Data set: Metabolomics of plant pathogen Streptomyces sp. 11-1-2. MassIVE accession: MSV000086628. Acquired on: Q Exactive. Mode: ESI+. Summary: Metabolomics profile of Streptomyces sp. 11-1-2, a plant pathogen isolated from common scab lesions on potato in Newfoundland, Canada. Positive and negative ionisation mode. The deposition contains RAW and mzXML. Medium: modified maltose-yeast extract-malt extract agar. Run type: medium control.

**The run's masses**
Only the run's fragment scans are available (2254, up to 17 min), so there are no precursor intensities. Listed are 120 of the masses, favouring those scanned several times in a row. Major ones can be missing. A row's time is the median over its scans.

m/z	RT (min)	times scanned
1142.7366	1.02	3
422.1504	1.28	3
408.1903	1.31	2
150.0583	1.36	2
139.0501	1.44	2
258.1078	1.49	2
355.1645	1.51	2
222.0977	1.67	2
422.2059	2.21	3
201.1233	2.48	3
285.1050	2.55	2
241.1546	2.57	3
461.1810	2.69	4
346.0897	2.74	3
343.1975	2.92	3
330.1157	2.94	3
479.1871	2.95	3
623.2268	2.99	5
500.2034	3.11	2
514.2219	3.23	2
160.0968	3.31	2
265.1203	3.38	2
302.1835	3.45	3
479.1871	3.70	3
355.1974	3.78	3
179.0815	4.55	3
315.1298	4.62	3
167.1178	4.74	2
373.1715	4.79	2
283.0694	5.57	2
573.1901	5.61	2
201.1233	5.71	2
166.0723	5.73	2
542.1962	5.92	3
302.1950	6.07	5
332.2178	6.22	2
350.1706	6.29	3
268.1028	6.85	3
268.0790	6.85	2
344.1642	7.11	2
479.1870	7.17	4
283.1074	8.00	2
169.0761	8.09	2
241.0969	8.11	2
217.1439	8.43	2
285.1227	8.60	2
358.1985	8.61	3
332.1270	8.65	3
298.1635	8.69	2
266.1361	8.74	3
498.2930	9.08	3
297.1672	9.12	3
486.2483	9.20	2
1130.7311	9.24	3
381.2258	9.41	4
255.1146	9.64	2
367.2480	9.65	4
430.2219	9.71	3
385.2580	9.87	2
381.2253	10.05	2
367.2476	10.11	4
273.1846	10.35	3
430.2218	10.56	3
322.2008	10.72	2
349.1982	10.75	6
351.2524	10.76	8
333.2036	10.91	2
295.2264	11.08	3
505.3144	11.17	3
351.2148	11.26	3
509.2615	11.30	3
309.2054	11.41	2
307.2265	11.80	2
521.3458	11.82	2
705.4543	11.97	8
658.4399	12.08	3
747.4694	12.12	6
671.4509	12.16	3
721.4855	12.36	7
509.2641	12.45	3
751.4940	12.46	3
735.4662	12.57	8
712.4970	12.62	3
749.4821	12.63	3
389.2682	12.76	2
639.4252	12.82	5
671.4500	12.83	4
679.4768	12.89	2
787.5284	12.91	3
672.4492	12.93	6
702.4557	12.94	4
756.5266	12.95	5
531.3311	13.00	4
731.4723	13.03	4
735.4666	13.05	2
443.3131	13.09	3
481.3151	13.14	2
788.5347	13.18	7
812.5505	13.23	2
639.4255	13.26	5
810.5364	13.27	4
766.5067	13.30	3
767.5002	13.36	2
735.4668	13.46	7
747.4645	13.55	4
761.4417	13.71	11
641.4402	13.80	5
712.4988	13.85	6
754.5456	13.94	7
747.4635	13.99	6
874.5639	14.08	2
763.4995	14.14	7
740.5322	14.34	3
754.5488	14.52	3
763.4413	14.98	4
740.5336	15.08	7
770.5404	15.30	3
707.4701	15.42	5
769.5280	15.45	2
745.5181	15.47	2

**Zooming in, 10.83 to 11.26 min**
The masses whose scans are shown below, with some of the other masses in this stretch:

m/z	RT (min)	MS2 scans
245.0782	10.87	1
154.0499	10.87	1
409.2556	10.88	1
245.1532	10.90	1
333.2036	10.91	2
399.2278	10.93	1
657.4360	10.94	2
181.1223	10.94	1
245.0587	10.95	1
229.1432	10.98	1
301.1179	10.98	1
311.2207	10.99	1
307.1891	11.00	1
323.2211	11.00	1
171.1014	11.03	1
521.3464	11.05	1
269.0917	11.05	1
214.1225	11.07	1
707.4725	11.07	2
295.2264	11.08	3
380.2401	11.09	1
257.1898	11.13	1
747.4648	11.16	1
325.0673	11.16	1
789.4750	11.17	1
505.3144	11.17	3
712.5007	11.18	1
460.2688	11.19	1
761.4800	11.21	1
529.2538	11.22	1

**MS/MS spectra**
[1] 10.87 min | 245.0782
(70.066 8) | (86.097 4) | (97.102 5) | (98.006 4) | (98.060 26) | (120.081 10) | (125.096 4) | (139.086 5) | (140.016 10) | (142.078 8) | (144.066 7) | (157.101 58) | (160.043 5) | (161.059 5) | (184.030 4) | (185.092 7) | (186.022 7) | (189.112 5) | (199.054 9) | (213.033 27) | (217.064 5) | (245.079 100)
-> Low-mass fragments fit 144.066 C6H10NO3+, 125.096 C8H13O+, 98.060 C5H8NO+, 86.097 C5H12N+. No confident formula. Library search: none.

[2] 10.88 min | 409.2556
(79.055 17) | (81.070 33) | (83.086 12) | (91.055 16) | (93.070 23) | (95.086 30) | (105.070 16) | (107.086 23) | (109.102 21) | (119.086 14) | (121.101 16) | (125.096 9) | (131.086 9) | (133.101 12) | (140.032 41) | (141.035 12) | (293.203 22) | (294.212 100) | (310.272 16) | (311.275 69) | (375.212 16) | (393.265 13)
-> Low-mass fragments fit 133.101 C10H13+, 131.086 C10H11+, 125.096 C8H13O+, 121.101 C9H13+, 119.086 C9H11+, 109.102 C8H13+, 107.086 C8H11+, 105.070 C8H9+, 95.086 C7H11+, 93.070 C7H9+, 91.055 C7H7+, 83.086 C6H11+, 81.070 C6H9+. No confident formula. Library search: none.

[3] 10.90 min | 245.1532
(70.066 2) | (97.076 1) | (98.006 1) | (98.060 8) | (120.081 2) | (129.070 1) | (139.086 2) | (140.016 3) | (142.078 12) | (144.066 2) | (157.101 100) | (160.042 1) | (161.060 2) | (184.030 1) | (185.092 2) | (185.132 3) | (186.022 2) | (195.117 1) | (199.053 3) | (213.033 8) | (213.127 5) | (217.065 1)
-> Likely formula C16H20O2 ([M+H]+, ion C16H21O2+). (p = 0.78).
Annotated peaks:
  142.078 = C11H10+•
  157.101 = C12H13+ loss of C4H8O2
  213.127 = C15H17O+ loss of CH4O
Ranked candidates for C16H22O3 [M+H-H2O]+:
  fencibutirol, CCC(C(=O)O)C1(O)CCC(c2ccccc2)CC1 (0.11)
  none of these (0.89)

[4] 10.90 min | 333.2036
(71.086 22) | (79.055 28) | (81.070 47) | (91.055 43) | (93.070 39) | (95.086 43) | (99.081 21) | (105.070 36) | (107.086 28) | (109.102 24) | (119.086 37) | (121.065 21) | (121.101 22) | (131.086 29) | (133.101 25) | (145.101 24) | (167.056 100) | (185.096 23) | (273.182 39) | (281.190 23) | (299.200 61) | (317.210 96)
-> Best ion formula, uncertain: C18H30NaO4+. This ion alone may not settle the call. (p = 0.62).
Annotated peaks:
  71.086 = C5H11+
  79.055 = C6H7+
  81.070 = C6H9+
  91.055 = C7H7+
  93.070 = C7H9+
  95.086 = C7H11+
  99.081 = C6H11O+
  105.070 = C8H9+
  107.086 = C8H11+
  109.102 = C8H13+
  119.086 = C9H11+
  121.065 = C8H9O+
  121.101 = C9H13+
  131.086 = C10H11+
  133.101 = C10H13+
  145.101 = C11H13+
  273.182 = C16H26NaO2+ loss of C2H4O2

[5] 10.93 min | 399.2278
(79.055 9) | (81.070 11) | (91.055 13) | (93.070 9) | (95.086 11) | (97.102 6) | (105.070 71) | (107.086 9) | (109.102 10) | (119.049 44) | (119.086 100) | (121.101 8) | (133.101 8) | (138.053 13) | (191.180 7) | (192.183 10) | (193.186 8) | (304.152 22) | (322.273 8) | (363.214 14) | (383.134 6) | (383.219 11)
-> Best ion formula, uncertain: C23H31N2O4+. (p = 0.73).
Annotated peaks:
  79.055 = C6H7+
  81.070 = C6H9+
  91.055 = C7H7+
  93.070 = C7H9+
  95.086 = C7H11+
  97.102 = C7H13+
  105.070 = C8H9+
  107.086 = C8H11+
  109.102 = C8H13+
  119.049 = C8H7O+
  119.086 = C9H11+
  121.101 = C9H13+
  133.101 = C10H13+
  191.180 = C14H23+

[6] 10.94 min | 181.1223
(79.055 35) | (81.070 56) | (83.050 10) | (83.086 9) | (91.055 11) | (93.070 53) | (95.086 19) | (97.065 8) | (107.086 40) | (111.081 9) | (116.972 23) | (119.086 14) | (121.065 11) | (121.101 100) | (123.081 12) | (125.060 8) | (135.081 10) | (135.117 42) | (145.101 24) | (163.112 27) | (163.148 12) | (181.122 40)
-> The ion is C11H17O2+. (p = 1.00).
Annotated peaks:
  79.055 = C6H7+ loss of C5H10O2
  81.070 = C6H9+ loss of C5H8O2
  83.050 = C5H7O+ loss of C6H10O
  83.086 = C6H11+ loss of C5H6O2
  91.055 = C7H7+ loss of C4H10O2
  93.070 = C7H9+ loss of C4H8O2
  95.086 = C7H11+ loss of C4H6O2
  97.065 = C6H9O+ loss of C5H8O
  107.086 = C8H11+ loss of C3H6O2
  111.081 = C7H11O+ loss of C4H6O
  119.086 = C9H11+ loss of C2H6O2
  121.065 = C8H9O+ loss of C3H8O
  121.101 = C9H13+ loss of C2H4O2
  123.081 = C8H11O+ loss of C3H6O
  125.060 = C7H9O2+ loss of C4H8
  135.081 = C9H11O+ loss of C2H6O
  135.117 = C10H15+ loss of CH2O2
  145.101 = C11H13+ loss of 2 H2O
  163.112 = C11H15O+ loss of H2O
  181.122 = C11H17O2+ precursor

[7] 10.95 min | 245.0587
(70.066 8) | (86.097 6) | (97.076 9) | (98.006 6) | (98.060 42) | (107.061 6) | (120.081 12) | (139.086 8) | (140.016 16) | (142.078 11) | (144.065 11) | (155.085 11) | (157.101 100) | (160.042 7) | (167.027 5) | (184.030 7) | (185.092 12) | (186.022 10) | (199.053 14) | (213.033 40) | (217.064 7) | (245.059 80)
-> Best ion formula, uncertain: C9H13N2O4S+. (p = 0.59).
Annotated peaks:
  70.066 = C4H8N+ loss of C5H5NO4S
  97.076 = C5H9N2+ loss of C4H4O4S
  98.006 = C4H4NS+ loss of C5H9NO4
  98.060 = C5H8NO+ loss of C4H5NO3S
  107.061 = C6H7N2+ loss of C3H6O4S
  120.081 = C8H10N+ loss of CH3NO4S
  139.086 = C7H11N2O+ loss of C2H2O3S
  140.016 = C6H6NOS+ loss of C3H7NO3
  144.065 = C6H10NO3+ loss of C3H3NOS
  160.042 = C6H10NO2S+ loss of C3H3NO2
  167.027 = C7H7N2OS+ loss of C2H6O3
  185.092 = C8H13N2O3+ loss of COS
  186.022 = C7H8NO3S+ loss of C2H5NO
  199.053 = C8H11N2O2S+ loss of CH2O2
  213.033 = C8H9N2O3S+ loss of CH4O
  217.064 = C8H13N2O3S+ loss of CO
  245.059 = C9H13N2O4S+ precursor

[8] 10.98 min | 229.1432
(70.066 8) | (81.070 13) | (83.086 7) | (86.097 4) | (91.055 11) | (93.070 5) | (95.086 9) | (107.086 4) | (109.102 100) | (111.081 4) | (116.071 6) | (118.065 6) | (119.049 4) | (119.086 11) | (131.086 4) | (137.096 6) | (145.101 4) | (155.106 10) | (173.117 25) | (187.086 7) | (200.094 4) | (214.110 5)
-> Likely formula C12H20O4 ([M+H]+, ion C12H21O4+). (p = 0.88).
Annotated peaks:
  81.070 = C6H9+ loss of C6H12O4
  83.086 = C6H11+ loss of C6H10O4
  91.055 = C7H7+
  93.070 = C7H9+ loss of C5H12O4
  95.086 = C7H11+ loss of C5H10O4
  107.086 = C8H11+ loss of C4H10O4
  109.102 = C8H13+ loss of C4H8O4
  111.081 = C7H11O+ loss of C5H10O3
  119.049 = C8H7O+
  119.086 = C9H11+
  131.086 = C10H11+
  137.096 = C9H13O+ loss of C3H8O3
  155.106 = C9H15O2+ loss of C3H6O2
  173.117 = C9H17O3+ loss of C3H4O

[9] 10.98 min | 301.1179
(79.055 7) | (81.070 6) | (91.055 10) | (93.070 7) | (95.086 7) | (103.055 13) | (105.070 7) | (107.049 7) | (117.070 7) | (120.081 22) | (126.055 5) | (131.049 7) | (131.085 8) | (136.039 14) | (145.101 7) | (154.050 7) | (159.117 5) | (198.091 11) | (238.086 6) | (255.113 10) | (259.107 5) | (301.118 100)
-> Likely formula C16H16N2O4 ([M+H]+, ion C16H17N2O4+). (p = 0.94). Likely class: Carboxylic acids and derivatives.
Annotated peaks:
  79.055 = C6H7+
  81.070 = C6H9+
  91.055 = C7H7+
  93.070 = C7H9+
  95.086 = C7H11+
  103.055 = C8H7+ loss of C8H10N2O4
  105.070 = C8H9+ loss of C8H8N2O4
  107.049 = C7H7O+ loss of C9H10N2O3
  117.070 = C9H9+ loss of C7H8N2O4
  120.081 = C8H10N+ loss of C8H7NO4
  126.055 = C6H8NO2+ loss of C10H9NO2
  131.049 = C9H7O+ loss of C7H10N2O3
  131.085 = C10H11+ loss of C6H6N2O4
  136.039 = C7H6NO2+ loss of C9H11NO2
  145.101 = C11H13+ loss of C5H4N2O4
  154.050 = C7H8NO3+ loss of C9H9NO
  159.117 = C12H15+ loss of C4H2N2O4
  198.091 = C13H12NO+ loss of C3H5NO3
  238.086 = C15H12NO2+ loss of CH5NO2
  255.113 = C15H15N2O2+ loss of CH2O2
  259.107 = C14H15N2O3+ loss of C2H2O
  301.118 = C16H17N2O4+ precursor

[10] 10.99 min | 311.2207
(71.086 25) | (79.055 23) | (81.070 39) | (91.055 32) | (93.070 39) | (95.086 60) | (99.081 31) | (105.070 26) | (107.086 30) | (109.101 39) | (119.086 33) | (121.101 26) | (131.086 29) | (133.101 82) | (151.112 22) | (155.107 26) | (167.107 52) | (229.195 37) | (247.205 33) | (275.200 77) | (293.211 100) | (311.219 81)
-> Mass differences fit H2O to 293.211, 2 H2O to 275.200, CH2O2 + H2O to 247.205. Formula candidates: C18H31O4+ 0.90. Under C18H31O4+: peaks explained: 293.211 C18H29O3+, 275.200 C18H27O2+, 247.205 C17H27O+, 229.195 C17H25+, 167.107 C10H15O2+, 155.107 C9H15O2+, 151.112 C10H15O+, 133.101 C10H13+, 131.086 C10H11+, 121.101 C9H13+, 119.086 C9H11+, 109.101 C8H13+, 107.086 C8H11+, 105.070 C8H9+, 99.081 C6H11O+, 95.086 C7H11+, 93.070 C7H9+, 91.055 C7H7+, 81.070 C6H9+, 79.055 C6H7+, 71.086 C5H11+. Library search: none.

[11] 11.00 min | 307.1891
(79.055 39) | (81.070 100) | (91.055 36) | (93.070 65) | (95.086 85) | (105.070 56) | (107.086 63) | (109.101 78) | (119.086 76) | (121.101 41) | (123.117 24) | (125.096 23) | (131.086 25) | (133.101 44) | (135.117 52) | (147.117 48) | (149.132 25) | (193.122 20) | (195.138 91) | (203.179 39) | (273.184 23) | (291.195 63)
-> The ion is C18H27O4+. (p = 0.96).
Annotated peaks:
  79.055 = C6H7+
  81.070 = C6H9+
  91.055 = C7H7+
  93.070 = C7H9+
  95.086 = C7H11+
  105.070 = C8H9+
  107.086 = C8H11+
  109.101 = C8H13+ loss of C10H14O4
  119.086 = C9H11+ loss of C9H16O4
  121.101 = C9H13+ loss of C9H14O4
  123.117 = C9H15+ loss of C9H12O4
  125.096 = C8H13O+ loss of C10H14O3
  131.086 = C10H11+ loss of C8H16O4
  133.101 = C10H13+ loss of C8H14O4
  135.117 = C10H15+ loss of C8H12O4
  147.117 = C11H15+ loss of C7H12O4
  149.132 = C11H17+ loss of C7H10O4
  193.122 = C12H17O2+ loss of C6H10O2
  195.138 = C12H19O2+ loss of C6H8O2
  203.179 = C15H23+ loss of C3H4O4

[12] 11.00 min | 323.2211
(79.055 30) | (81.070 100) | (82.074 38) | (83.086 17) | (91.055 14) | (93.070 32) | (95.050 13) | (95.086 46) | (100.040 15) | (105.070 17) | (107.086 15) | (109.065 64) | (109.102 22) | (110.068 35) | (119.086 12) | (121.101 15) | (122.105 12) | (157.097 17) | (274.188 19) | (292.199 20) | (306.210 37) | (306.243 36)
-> The ion is C19H31O4+. (p = 0.97).
Annotated peaks:
  79.055 = C6H7+
  81.070 = C6H9+
  83.086 = C6H11+
  91.055 = C7H7+
  93.070 = C7H9+
  95.050 = C6H7O+
  95.086 = C7H11+
  105.070 = C8H9+
  107.086 = C8H11+
  109.065 = C7H9O+
  109.102 = C8H13+
  119.086 = C9H11+
  121.101 = C9H13+

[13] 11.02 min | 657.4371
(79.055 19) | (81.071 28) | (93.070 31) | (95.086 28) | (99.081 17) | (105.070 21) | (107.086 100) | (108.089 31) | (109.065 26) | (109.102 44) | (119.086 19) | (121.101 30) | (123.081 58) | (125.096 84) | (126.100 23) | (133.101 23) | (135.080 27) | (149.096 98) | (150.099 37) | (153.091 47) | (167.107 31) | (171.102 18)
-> Low-mass fragments fit 171.102 C9H15O3+, 167.107 C10H15O2+, 149.096 C10H13O+, 135.080 C9H11O+, 133.101 C10H13+, 125.096 C8H13O+, 123.081 C8H11O+, 121.101 C9H13+, 119.086 C9H11+, 109.102 C8H13+, 109.065 C7H9O+, 107.086 C8H11+, 105.070 C8H9+, 99.081 C6H11O+, 95.086 C7H11+, 93.070 C7H9+. No confident formula. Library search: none.

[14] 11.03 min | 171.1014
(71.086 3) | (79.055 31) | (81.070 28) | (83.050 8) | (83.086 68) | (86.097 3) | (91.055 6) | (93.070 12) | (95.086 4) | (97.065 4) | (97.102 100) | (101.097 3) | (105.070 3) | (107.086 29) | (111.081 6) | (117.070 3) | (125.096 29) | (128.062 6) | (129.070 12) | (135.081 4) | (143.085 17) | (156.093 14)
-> The ion is C9H15O3+. (p = 1.00).
Annotated peaks:
  79.055 = C6H7+ loss of C3H8O3
  81.070 = C6H9+ loss of C3H6O3
  83.050 = C5H7O+ loss of C4H8O2
  83.086 = C6H11+ loss of C3H4O3
  91.055 = C7H7+
  93.070 = C7H9+ loss of C2H6O3
  97.065 = C6H9O+ loss of C3H6O2
  97.102 = C7H13+ loss of C2H2O3
  107.086 = C8H11+ loss of CH2O2 + H2O
  111.081 = C7H11O+ loss of C2H4O2
  125.096 = C8H13O+ loss of CH2O2

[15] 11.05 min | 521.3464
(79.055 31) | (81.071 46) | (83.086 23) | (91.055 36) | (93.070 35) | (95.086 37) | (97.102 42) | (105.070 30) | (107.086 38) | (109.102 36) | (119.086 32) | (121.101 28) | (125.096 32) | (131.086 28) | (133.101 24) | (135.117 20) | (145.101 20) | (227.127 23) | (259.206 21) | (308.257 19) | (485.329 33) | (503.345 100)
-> Low-mass fragments fit 145.101 C11H13+, 135.117 C10H15+, 133.101 C10H13+, 131.086 C10H11+, 125.096 C8H13O+, 121.101 C9H13+, 119.086 C9H11+, 109.102 C8H13+, 107.086 C8H11+, 105.070 C8H9+, 97.102 C7H13+, 95.086 C7H11+, 93.070 C7H9+, 91.055 C7H7+, 83.086 C6H11+. No confident formula. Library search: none.

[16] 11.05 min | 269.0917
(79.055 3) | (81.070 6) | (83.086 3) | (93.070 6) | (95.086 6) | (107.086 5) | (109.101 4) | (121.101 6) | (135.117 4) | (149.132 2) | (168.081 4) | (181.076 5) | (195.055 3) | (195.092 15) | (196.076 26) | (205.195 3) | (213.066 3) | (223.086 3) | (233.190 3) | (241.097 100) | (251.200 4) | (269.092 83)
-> The ion is C15H13N2O3+. (p = 1.00).
Annotated peaks:
  93.070 = C7H9+ loss of C8H4N2O3
  181.076 = C12H9N2+ loss of C3H4O3
  195.092 = C13H11N2+ loss of C2H2O3
  196.076 = C13H10NO+ loss of C2H3NO2
  241.097 = C14H13N2O2+ loss of CO
  269.092 = C15H13N2O3+ precursor

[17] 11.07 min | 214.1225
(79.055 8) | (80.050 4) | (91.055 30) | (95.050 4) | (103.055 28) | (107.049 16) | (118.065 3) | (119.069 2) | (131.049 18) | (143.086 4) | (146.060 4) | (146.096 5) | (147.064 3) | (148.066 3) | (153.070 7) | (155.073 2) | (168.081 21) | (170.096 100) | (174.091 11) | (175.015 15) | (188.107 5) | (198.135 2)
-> Likely formula C14H15NO ([M+H]+, ion C14H16NO+). (p = 0.82).
Annotated peaks:
  79.055 = C6H7+ loss of C8H9NO
  91.055 = C7H7+ loss of C7H9NO
  103.055 = C8H7+ loss of C6H9NO
  107.049 = C7H7O+ loss of C7H9N
  131.049 = C9H7O+ loss of C5H9N
  146.096 = C10H12N+ loss of C4H4O
  153.070 = C12H9+ loss of C2H7NO
  168.081 = C12H10N+ loss of C2H6O
  170.096 = C12H12N+ loss of C2H4O
  174.091 = C11H12NO+ loss of C3H4
  188.107 = C12H14NO+ loss of C2H2

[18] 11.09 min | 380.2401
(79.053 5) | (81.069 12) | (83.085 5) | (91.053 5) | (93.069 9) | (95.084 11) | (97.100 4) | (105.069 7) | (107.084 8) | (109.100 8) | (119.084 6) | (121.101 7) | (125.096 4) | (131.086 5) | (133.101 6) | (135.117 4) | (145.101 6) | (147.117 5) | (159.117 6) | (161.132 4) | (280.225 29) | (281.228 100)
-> Low-mass fragments fit 159.117 C12H15+, 147.117 C11H15+, 145.101 C11H13+, 133.101 C10H13+, 131.086 C10H11+, 121.101 C9H13+. No confident formula. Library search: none.

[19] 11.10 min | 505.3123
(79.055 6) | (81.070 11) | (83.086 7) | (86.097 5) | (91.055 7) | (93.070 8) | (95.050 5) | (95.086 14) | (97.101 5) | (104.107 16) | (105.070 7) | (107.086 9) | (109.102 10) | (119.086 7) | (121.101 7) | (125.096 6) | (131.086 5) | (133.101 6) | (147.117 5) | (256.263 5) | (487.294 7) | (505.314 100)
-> Low-mass fragments fit 147.117 C11H15+, 133.101 C10H13+, 131.086 C10H11+, 125.096 C8H13O+, 121.101 C9H13+, 119.086 C9H11+, 109.102 C8H13+, 107.086 C8H11+, 105.070 C8H9+, 104.107 C5H14NO+, 97.101 C7H13+, 95.086 C7H11+, 93.070 C7H9+, 91.055 C7H7+, 86.097 C5H12N+, 83.086 C6H11+, 81.070 C6H9+. Formula candidates: C24H45N2O9+ 0.16. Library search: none.

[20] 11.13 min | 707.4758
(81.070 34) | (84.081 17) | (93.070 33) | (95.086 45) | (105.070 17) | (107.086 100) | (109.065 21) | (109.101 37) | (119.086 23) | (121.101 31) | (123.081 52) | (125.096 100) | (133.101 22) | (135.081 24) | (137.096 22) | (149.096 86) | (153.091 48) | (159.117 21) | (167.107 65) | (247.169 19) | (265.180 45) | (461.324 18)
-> Low-mass fragments fit 159.117 C12H15+, 149.096 C10H13O+, 137.096 C9H13O+, 135.081 C9H11O+, 133.101 C10H13+, 125.096 C8H13O+, 123.081 C8H11O+, 121.101 C9H13+, 119.086 C9H11+, 109.101 C8H13+, 109.065 C7H9O+, 107.086 C8H11+, 105.070 C8H9+, 95.086 C7H11+, 93.070 C7H9+, 84.081 C5H10N+, 81.070 C6H9+. No confident formula. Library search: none.

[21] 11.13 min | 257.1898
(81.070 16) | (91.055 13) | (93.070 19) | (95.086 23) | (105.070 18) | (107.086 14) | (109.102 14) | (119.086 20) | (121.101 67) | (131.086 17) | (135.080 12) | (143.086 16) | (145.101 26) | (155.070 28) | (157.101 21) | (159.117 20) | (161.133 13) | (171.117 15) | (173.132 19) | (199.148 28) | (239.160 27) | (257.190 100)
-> The ion is C18H25O+. (p = 1.00). Likely class: Prenol lipids.
Annotated peaks:
  81.070 = C6H9+ loss of C12H16O
  91.055 = C7H7+ loss of C11H18O
  93.070 = C7H9+ loss of C11H16O
  95.086 = C7H11+ loss of C11H14O
  105.070 = C8H9+ loss of C10H16O
  107.086 = C8H11+ loss of C10H14O
  109.102 = C8H13+ loss of C10H12O
  119.086 = C9H11+ loss of C9H14O
  121.101 = C9H13+ loss of C9H12O
  131.086 = C10H11+ loss of C8H14O
  135.080 = C9H11O+ loss of C9H14
  143.086 = C11H11+ loss of C7H14O
  145.101 = C11H13+ loss of C7H12O
  157.101 = C12H13+ loss of C6H12O
  159.117 = C12H15+ loss of C6H10O
  161.133 = C12H17+ loss of C6H8O
  171.117 = C13H15+ loss of C5H10O
  173.132 = C13H17+ loss of C5H8O
  199.148 = C15H19+ loss of C3H6O
  257.190 = C18H25O+ precursor

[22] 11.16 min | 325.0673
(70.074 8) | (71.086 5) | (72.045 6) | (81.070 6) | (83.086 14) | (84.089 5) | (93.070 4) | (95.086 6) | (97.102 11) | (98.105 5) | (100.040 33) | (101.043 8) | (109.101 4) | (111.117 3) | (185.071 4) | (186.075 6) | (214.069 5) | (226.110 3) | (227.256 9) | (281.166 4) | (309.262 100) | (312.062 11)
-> Low-mass fragments fit 100.040 C4H6NO2+, 97.102 C7H13+, 95.086 C7H11+, 83.086 C6H11+, 81.070 C6H9+. No confident formula. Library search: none.

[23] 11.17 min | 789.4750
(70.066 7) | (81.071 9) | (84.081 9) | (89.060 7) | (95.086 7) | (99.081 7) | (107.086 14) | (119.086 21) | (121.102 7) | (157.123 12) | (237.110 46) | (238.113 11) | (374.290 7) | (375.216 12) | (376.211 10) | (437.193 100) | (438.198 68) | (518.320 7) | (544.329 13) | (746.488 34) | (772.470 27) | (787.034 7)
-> Low-mass fragments fit 157.123 C9H17O2+, 119.086 C9H11+, 107.086 C8H11+, 84.081 C5H10N+. No confident formula. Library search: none.

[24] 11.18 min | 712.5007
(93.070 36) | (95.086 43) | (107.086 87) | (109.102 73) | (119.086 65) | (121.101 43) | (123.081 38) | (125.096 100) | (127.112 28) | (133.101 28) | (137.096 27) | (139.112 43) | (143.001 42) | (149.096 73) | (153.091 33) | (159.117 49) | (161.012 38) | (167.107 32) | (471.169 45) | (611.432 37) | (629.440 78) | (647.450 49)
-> The ion is C39H70NO10+. (p = 0.94).
Annotated peaks:
  93.070 = C7H9+
  95.086 = C7H11+
  107.086 = C8H11+
  109.102 = C8H13+
  119.086 = C9H11+
  121.101 = C9H13+
  123.081 = C8H11O+
  125.096 = C8H13O+
  127.112 = C8H15O+
  133.101 = C10H13+
  137.096 = C9H13O+
  139.112 = C9H15O+
  149.096 = C10H13O+
  153.091 = C9H13O2+
  159.117 = C12H15+
  167.107 = C10H15O2+
  611.432 = C38H59O6+

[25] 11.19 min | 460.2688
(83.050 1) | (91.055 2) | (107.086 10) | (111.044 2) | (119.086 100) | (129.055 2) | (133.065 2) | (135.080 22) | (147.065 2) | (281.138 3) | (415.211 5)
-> The ion is best explained as C26H38NO6+.
Annotated peaks:
  107.086 = C8H11+
  119.086 = C9H11+
  135.080 = C9H11O+
  415.211 = C24H31O6+ loss of C2H7N

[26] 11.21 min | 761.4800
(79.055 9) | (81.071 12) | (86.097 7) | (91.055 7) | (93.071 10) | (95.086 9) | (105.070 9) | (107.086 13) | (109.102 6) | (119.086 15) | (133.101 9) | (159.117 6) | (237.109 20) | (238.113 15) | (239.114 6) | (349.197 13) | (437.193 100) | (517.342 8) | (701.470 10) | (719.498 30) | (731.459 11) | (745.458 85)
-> Low-mass fragments fit 159.117 C12H15+, 133.101 C10H13+, 119.086 C9H11+, 107.086 C8H11+, 105.070 C8H9+, 95.086 C7H11+, 91.055 C7H7+, 86.097 C5H12N+. No confident formula. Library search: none.

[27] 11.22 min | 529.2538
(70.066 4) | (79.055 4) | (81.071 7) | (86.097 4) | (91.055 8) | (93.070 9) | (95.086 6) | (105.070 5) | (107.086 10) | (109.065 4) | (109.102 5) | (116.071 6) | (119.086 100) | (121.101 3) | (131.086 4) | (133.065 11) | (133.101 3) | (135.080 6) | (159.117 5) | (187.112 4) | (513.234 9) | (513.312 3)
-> Best ion formula, uncertain: C28H37N2O8+. This scan alone may not settle the call. (p = 0.76).
Annotated peaks:
  70.066 = C4H8N+
  79.055 = C6H7+
  81.071 = C6H9+
  86.097 = C5H12N+
  91.055 = C7H7+
  93.070 = C7H9+
  95.086 = C7H11+
  105.070 = C8H9+
  107.086 = C8H11+
  109.102 = C8H13+
  116.071 = C5H10NO2+
  119.086 = C9H11+
  133.065 = C9H9O+
  135.080 = C9H11O+
  159.117 = C12H15+

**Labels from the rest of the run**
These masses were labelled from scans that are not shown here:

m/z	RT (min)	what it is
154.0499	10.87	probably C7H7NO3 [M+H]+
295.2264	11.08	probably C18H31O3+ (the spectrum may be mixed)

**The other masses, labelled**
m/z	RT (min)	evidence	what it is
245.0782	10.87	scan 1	not assigned
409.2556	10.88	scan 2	not assigned
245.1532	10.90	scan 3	probably C16H20O2 [M+H]+
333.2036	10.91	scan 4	tentatively C18H30NaO4+
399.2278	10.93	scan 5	tentatively C23H31N2O4+
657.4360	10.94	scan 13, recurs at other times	not assigned (perhaps background, or a peak's tail)
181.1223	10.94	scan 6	C11H17O2+
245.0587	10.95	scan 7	tentatively C9H13N2O4S+
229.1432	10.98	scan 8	probably C12H20O4 [M+H]+
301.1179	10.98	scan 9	probably C16H16N2O4 [M+H]+
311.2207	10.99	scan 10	not assigned
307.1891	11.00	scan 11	C18H27O4+
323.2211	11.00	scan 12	C19H31O4+
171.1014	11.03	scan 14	C9H15O3+
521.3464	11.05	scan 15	not assigned
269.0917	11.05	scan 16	C15H13N2O3+
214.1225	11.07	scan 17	probably C14H15NO [M+H]+
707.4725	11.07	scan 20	not assigned
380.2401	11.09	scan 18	not assigned
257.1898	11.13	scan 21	C18H25O+
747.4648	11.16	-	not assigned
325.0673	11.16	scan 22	not assigned
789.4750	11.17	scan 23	not assigned
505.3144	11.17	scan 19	not assigned
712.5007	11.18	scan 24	C39H70NO10+
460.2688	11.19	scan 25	C26H38NO6+
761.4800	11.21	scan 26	not assigned
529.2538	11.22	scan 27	tentatively C28H37N2O8+